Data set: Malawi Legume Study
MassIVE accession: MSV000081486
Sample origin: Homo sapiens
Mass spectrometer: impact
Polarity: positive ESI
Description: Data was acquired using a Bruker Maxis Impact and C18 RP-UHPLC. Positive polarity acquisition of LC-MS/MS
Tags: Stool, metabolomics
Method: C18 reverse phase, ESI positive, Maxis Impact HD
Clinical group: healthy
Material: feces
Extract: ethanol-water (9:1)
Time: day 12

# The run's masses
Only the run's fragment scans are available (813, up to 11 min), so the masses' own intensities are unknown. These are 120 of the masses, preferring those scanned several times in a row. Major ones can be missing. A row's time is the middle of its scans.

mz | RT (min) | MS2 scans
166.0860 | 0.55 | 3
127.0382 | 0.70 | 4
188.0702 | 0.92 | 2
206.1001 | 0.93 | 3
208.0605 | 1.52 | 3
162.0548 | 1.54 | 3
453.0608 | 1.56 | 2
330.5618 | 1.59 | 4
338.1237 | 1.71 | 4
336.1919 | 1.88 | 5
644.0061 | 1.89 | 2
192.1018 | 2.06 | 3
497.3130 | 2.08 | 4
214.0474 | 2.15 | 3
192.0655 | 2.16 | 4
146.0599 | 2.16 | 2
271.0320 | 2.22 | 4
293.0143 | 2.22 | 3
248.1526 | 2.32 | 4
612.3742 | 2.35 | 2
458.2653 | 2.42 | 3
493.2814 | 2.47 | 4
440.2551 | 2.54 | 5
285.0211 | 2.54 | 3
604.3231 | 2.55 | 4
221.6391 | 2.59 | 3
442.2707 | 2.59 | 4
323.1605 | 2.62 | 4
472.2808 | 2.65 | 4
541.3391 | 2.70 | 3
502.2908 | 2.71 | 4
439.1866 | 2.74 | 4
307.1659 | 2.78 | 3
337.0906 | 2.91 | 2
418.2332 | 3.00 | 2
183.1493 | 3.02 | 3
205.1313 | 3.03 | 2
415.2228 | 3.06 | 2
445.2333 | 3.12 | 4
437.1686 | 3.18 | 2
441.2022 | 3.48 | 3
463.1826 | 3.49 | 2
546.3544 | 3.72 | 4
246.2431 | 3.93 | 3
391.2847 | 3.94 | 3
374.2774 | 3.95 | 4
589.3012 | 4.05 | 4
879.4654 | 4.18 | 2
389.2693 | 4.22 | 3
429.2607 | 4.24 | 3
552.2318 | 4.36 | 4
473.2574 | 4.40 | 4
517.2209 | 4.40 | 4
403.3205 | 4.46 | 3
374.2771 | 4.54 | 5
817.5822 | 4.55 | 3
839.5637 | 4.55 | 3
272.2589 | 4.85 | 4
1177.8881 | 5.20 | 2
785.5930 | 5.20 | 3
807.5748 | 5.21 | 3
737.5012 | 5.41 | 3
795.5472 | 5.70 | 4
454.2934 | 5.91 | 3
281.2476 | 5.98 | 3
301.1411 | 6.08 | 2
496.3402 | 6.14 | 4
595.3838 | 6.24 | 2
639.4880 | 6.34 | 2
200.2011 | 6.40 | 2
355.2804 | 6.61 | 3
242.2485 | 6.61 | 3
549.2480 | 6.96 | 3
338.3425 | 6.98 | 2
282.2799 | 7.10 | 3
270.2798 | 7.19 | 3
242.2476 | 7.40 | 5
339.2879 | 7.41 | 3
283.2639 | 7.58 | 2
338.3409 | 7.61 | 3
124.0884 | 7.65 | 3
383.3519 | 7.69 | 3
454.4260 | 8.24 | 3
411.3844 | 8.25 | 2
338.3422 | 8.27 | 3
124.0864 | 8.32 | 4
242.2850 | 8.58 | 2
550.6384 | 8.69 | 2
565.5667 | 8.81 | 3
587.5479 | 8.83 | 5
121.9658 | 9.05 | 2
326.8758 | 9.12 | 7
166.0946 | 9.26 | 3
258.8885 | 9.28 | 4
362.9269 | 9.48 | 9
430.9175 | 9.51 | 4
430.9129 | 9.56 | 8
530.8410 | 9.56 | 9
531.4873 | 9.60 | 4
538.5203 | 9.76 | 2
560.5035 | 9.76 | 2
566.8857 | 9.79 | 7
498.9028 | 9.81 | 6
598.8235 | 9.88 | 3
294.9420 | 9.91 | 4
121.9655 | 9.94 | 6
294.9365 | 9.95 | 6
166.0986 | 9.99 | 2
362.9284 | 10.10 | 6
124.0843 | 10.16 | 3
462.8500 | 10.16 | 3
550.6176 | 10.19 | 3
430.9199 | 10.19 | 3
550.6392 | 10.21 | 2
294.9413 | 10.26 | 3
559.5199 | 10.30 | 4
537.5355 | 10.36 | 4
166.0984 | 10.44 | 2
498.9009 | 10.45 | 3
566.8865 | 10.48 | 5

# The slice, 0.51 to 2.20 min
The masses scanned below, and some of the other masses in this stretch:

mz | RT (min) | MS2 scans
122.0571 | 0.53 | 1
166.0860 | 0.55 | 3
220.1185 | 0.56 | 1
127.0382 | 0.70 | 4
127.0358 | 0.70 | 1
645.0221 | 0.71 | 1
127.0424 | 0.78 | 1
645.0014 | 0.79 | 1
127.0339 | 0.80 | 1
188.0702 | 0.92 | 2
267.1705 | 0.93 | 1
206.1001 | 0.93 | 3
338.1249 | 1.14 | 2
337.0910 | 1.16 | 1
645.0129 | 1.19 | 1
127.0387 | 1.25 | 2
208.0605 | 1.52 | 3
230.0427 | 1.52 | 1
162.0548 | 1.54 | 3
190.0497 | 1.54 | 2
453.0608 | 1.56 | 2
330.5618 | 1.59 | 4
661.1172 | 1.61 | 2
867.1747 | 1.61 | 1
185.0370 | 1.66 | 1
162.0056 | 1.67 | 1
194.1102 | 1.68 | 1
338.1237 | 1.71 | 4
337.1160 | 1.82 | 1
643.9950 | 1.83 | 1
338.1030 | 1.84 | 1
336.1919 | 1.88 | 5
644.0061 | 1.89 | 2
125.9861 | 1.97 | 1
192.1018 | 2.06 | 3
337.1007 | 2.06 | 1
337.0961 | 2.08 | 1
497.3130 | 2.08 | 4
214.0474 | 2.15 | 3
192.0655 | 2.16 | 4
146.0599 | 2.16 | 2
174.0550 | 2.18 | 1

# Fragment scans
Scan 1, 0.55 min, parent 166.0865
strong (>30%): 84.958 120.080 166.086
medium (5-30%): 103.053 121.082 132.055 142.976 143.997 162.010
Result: Likely Phenylalanine, NC(Cc1ccccc1)C(=O)O (C9H11NO2, [M+H]+). Class: Carboxylic acids and derivatives. A better scan would help confirm this.
Fragment ions:
103.053 = C8H7+ loss of CH5NO2
120.080 = C8H10N+ phenylalanine immonium
166.086 = precursor
Candidates for C9H11NO2 [M+H]+, with the chance of each:
Phenylalanine, NC(Cc1ccccc1)C(=O)O, p=85%
none of these, p=15%

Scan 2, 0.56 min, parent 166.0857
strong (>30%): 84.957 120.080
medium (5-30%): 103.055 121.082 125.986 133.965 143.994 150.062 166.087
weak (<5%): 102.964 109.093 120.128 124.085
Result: Likely Phenylalanine, NC(Cc1ccccc1)C(=O)O (C9H11NO2, [M+H]+). A better scan would help confirm this.
Fragment ions:
103.055 = C8H7+ loss of CH5NO2
120.080 = C8H10N+ phenylalanine immonium
166.087 = precursor
Candidates for C9H11NO2 [M+H]+, with the chance of each:
Phenylalanine, NC(Cc1ccccc1)C(=O)O, p=82%
none of these, p=18%

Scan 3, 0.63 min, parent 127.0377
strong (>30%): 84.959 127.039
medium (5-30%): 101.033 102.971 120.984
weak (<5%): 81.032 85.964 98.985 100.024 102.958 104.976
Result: Reads as inorganic or metal-containing ion.

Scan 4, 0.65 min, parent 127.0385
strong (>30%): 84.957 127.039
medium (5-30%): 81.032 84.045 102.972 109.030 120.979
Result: Tentative composition C6H7O3+.

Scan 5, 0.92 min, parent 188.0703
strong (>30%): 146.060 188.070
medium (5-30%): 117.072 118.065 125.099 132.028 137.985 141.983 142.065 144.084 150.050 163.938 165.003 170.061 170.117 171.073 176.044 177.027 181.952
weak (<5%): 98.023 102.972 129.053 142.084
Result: The ion is C11H10NO2+.

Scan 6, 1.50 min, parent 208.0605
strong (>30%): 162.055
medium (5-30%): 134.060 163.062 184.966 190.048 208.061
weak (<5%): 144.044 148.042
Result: Likely formula C10H9NO4 ([M+H]+, ion C10H10NO4+). A better scan would help confirm this.
Fragment ions:
134.060 = C8H8NO+ loss of C2H2O3
144.044 = C9H6NO+ loss of CH2O2 + H2O
162.055 = C9H8NO2+ loss of CH2O2
208.061 = precursor

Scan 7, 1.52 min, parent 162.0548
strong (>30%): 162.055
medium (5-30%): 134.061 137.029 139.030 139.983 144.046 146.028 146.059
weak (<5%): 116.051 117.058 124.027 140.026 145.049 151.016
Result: The ion is C9H8NO2+. Possibly formed in the source.

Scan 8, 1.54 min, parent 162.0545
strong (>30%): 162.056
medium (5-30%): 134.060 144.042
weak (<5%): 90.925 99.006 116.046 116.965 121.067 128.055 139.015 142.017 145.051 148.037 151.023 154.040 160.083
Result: Tentative composition C9H8NO2+. A better scan would help confirm this.

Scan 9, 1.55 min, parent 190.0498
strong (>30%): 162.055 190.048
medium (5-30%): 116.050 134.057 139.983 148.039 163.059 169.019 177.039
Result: Comes out with scan 6, and the two masses fit one molecule, C10H9NO4, as [M+H]+ there and [M+H-H2O]+ here. The ion is then C10H8NO3+.
Fragment ions:
116.050 = C8H6N+ loss of C2H2O3
148.039 = C8H6NO2+ loss of C2H2O
162.055 = C9H8NO2+ loss of CO
190.048 = precursor
Candidates for C10H7NO3 [M+H]+, with the chance of each:
Kynurenic acid, O=C(O)c1cc(=O)c2ccccc2[nH]1, p=13%
none of these, p=87%

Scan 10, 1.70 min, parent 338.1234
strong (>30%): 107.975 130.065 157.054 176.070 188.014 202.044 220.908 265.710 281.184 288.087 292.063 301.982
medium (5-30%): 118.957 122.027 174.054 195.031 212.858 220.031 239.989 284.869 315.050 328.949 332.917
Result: Tentative composition C16H20NO7+. A better scan would help confirm this.

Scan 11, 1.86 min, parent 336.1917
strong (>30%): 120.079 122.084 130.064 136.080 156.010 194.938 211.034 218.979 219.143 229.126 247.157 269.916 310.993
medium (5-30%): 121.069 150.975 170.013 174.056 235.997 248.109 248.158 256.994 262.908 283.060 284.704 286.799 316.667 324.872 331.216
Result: The ion is C17H26N3O4+. A better scan would help confirm this. Much of the strong signal is not assigned to this ion.

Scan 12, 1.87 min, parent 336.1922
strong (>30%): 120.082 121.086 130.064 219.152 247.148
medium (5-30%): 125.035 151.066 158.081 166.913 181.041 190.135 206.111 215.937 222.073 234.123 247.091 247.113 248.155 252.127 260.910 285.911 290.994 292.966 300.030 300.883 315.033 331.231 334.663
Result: Tentative composition C17H26N3O4+. Much of the strong signal is not assigned to this ion.

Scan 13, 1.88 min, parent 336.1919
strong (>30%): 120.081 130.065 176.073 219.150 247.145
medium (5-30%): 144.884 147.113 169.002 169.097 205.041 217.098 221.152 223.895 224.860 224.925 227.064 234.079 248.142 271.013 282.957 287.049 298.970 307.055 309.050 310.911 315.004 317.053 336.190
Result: Likely formula C17H25N3O4 ([M+H]+, ion C17H26N3O4+).
Fragment ions:
120.081 = C8H10N+
130.065 = C9H8N+
147.113 = C6H15N2O2+
169.097 = C8H13N2O2+
217.098 = C12H13N2O2+
219.150 = C13H19N2O+
247.145 = C14H19N2O2+ loss of C3H7NO2
336.190 = precursor
Candidates for C17H25N3O4 [M+H]+, with the chance of each:
Phe-Val-Ala, CC(NC(=O)C(NC(=O)C(N)Cc1ccccc1)C(C)C)C(=O)O, p=20%
CC(C)C(NC(=O)C(N)Cc1ccccc1)C(=O)NCCC(=O)O (in silico), p=3%
none of these, p=77%

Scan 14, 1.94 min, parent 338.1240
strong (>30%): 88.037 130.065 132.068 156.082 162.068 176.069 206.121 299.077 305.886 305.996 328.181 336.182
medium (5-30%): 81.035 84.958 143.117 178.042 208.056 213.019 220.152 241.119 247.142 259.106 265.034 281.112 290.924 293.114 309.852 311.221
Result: Tentative composition C16H20NO7+. A better scan would help confirm this.

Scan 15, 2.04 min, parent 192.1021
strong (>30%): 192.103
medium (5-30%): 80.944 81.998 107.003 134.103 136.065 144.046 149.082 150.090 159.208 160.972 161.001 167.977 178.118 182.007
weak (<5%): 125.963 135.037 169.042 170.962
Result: The ion is C11H14NO2+. A better scan would help confirm this.

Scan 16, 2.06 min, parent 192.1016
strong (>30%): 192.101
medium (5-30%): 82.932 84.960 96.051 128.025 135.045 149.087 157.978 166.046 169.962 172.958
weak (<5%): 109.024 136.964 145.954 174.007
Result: Tentative composition C11H14NO2+.

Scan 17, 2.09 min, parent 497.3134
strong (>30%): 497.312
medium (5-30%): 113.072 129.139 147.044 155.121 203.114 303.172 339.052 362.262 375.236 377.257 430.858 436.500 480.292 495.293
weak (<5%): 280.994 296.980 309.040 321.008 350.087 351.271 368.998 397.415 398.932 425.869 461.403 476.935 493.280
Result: By mass alone: 129.139 C7H17N2+, 113.072 C5H9N2O+. No confident formula. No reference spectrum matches.

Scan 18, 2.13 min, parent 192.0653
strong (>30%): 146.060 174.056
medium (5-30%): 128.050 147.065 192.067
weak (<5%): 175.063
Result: Likely (2-oxo-2,3-dihydro-1H-indol-3-yl)acetic acid, O=C(O)CC1C(O)=Nc2ccccc21 (C10H9NO3, [M+H]+).
Fragment ions:
128.050 = C9H6N+ loss of CH2O2 + H2O
146.060 = C9H8NO+ loss of CH2O2
174.056 = C10H8NO2+ loss of H2O
192.067 = precursor
Candidates for C10H9NO3 [M+H]+, with the chance of each:
(2-oxo-2,3-dihydro-1H-indol-3-yl)acetic acid, O=C(O)CC1C(O)=Nc2ccccc21, p=77%
4-hydroxy-1,2-dihydroquinoline-2-carboxylic acid, O=C(O)C1C=C(O)c2ccccc2N1, p=3%
none of these, p=20%

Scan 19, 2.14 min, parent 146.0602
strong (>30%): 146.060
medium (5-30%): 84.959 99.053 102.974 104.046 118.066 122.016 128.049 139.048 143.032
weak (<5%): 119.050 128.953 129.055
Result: Tentative composition C9H8NO+. Possibly formed in the source.

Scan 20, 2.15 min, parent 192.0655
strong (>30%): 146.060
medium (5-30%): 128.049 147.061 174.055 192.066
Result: Likely (2-oxo-2,3-dihydro-1H-indol-3-yl)acetic acid, O=C(O)CC1C(O)=Nc2ccccc21 (C10H9NO3, [M+H]+).
Fragment ions:
128.049 = C9H6N+ loss of CH2O2 + H2O
146.060 = C9H8NO+ loss of CH2O2
174.055 = C10H8NO2+ loss of H2O
192.066 = precursor
Candidates for C10H9NO3 [M+H]+, with the chance of each:
(2-oxo-2,3-dihydro-1H-indol-3-yl)acetic acid, O=C(O)CC1C(O)=Nc2ccccc21, p=78%
4-hydroxy-1,2-dihydroquinoline-2-carboxylic acid, O=C(O)C1C=C(O)c2ccccc2N1, p=3%
none of these, p=19%

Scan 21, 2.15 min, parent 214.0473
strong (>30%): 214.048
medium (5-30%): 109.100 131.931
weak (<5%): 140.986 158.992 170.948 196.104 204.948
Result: Elutes with scan 18, and the two masses fit one molecule, C10H9NO3, as [M+H]+ there and [M+Na]+ here. The ion is then C10H9NNaO3+.

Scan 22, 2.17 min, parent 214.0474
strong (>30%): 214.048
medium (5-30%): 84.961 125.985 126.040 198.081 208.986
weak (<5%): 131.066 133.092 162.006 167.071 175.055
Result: Comes out with scan 18, and together they fit one molecule, C10H9NO3, as [M+H]+ there and [M+Na]+ here. That would make the ion C10H9NNaO3+.

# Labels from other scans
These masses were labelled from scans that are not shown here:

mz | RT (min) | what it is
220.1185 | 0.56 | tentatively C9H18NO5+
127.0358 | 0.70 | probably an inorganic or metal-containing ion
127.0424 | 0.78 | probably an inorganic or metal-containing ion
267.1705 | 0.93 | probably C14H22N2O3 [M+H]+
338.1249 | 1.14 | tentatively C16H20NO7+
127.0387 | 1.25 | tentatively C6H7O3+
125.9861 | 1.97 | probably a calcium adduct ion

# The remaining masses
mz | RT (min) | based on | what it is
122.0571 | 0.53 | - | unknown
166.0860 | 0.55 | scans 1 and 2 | likely Phenylalanine, C9H11NO2 [M+H]+
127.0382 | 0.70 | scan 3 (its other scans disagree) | probably an inorganic or metal-containing ion
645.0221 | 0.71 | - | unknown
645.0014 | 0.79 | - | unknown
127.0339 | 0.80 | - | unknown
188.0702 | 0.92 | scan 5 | probably C11H10NO2+
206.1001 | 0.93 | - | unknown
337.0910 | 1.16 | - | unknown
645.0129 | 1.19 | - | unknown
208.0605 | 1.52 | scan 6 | probably C10H9NO4 [M+H]+
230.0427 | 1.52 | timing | probably [M+Na]+ of the molecule that gives 208.0605 (C10H9NO4)
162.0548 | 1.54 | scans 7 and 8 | probably C9H8NO2+
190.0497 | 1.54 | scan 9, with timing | probably [M+H-H2O]+ of the molecule that gives 208.0605 (C10H9NO4)
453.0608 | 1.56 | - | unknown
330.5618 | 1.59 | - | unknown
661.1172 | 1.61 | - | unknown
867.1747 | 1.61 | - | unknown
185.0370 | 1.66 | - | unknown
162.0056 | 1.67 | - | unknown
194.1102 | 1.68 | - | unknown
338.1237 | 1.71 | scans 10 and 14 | tentatively C16H20NO7+
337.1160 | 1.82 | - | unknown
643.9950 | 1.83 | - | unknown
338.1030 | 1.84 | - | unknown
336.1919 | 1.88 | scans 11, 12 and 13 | probably C17H25N3O4 [M+H]+
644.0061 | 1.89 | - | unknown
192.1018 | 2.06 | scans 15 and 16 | probably C11H14NO2+
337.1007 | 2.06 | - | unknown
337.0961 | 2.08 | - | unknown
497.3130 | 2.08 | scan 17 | unknown
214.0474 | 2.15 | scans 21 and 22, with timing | probably [M+Na]+ of the molecule that gives 192.0655 (likely (2-oxo-2,3-dihydro-1H-indol-3-yl)acetic acid)
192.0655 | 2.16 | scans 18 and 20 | likely (2-oxo-2,3-dihydro-1H-indol-3-yl)acetic acid, C10H9NO3 [M+H]+
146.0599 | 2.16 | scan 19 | tentatively C9H8NO+
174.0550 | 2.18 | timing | probably [M+H-H2O]+ of the molecule that gives 192.0655 (likely (2-oxo-2,3-dihydro-1H-indol-3-yl)acetic acid)

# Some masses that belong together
- At 1.52 min, 3 masses probably come from one molecule, C10H9NO4: 208.0605 [M+H]+, 230.0427 [M+Na]+ and 190.0497 [M+H-H2O]+.
- At 2.16 min, 3 masses probably come from one molecule, likely (2-oxo-2,3-dihydro-1H-indol-3-yl)acetic acid (C10H9NO3): 192.0655 [M+H]+, 214.0474 [M+Na]+ and 174.0550 [M+H-H2O]+.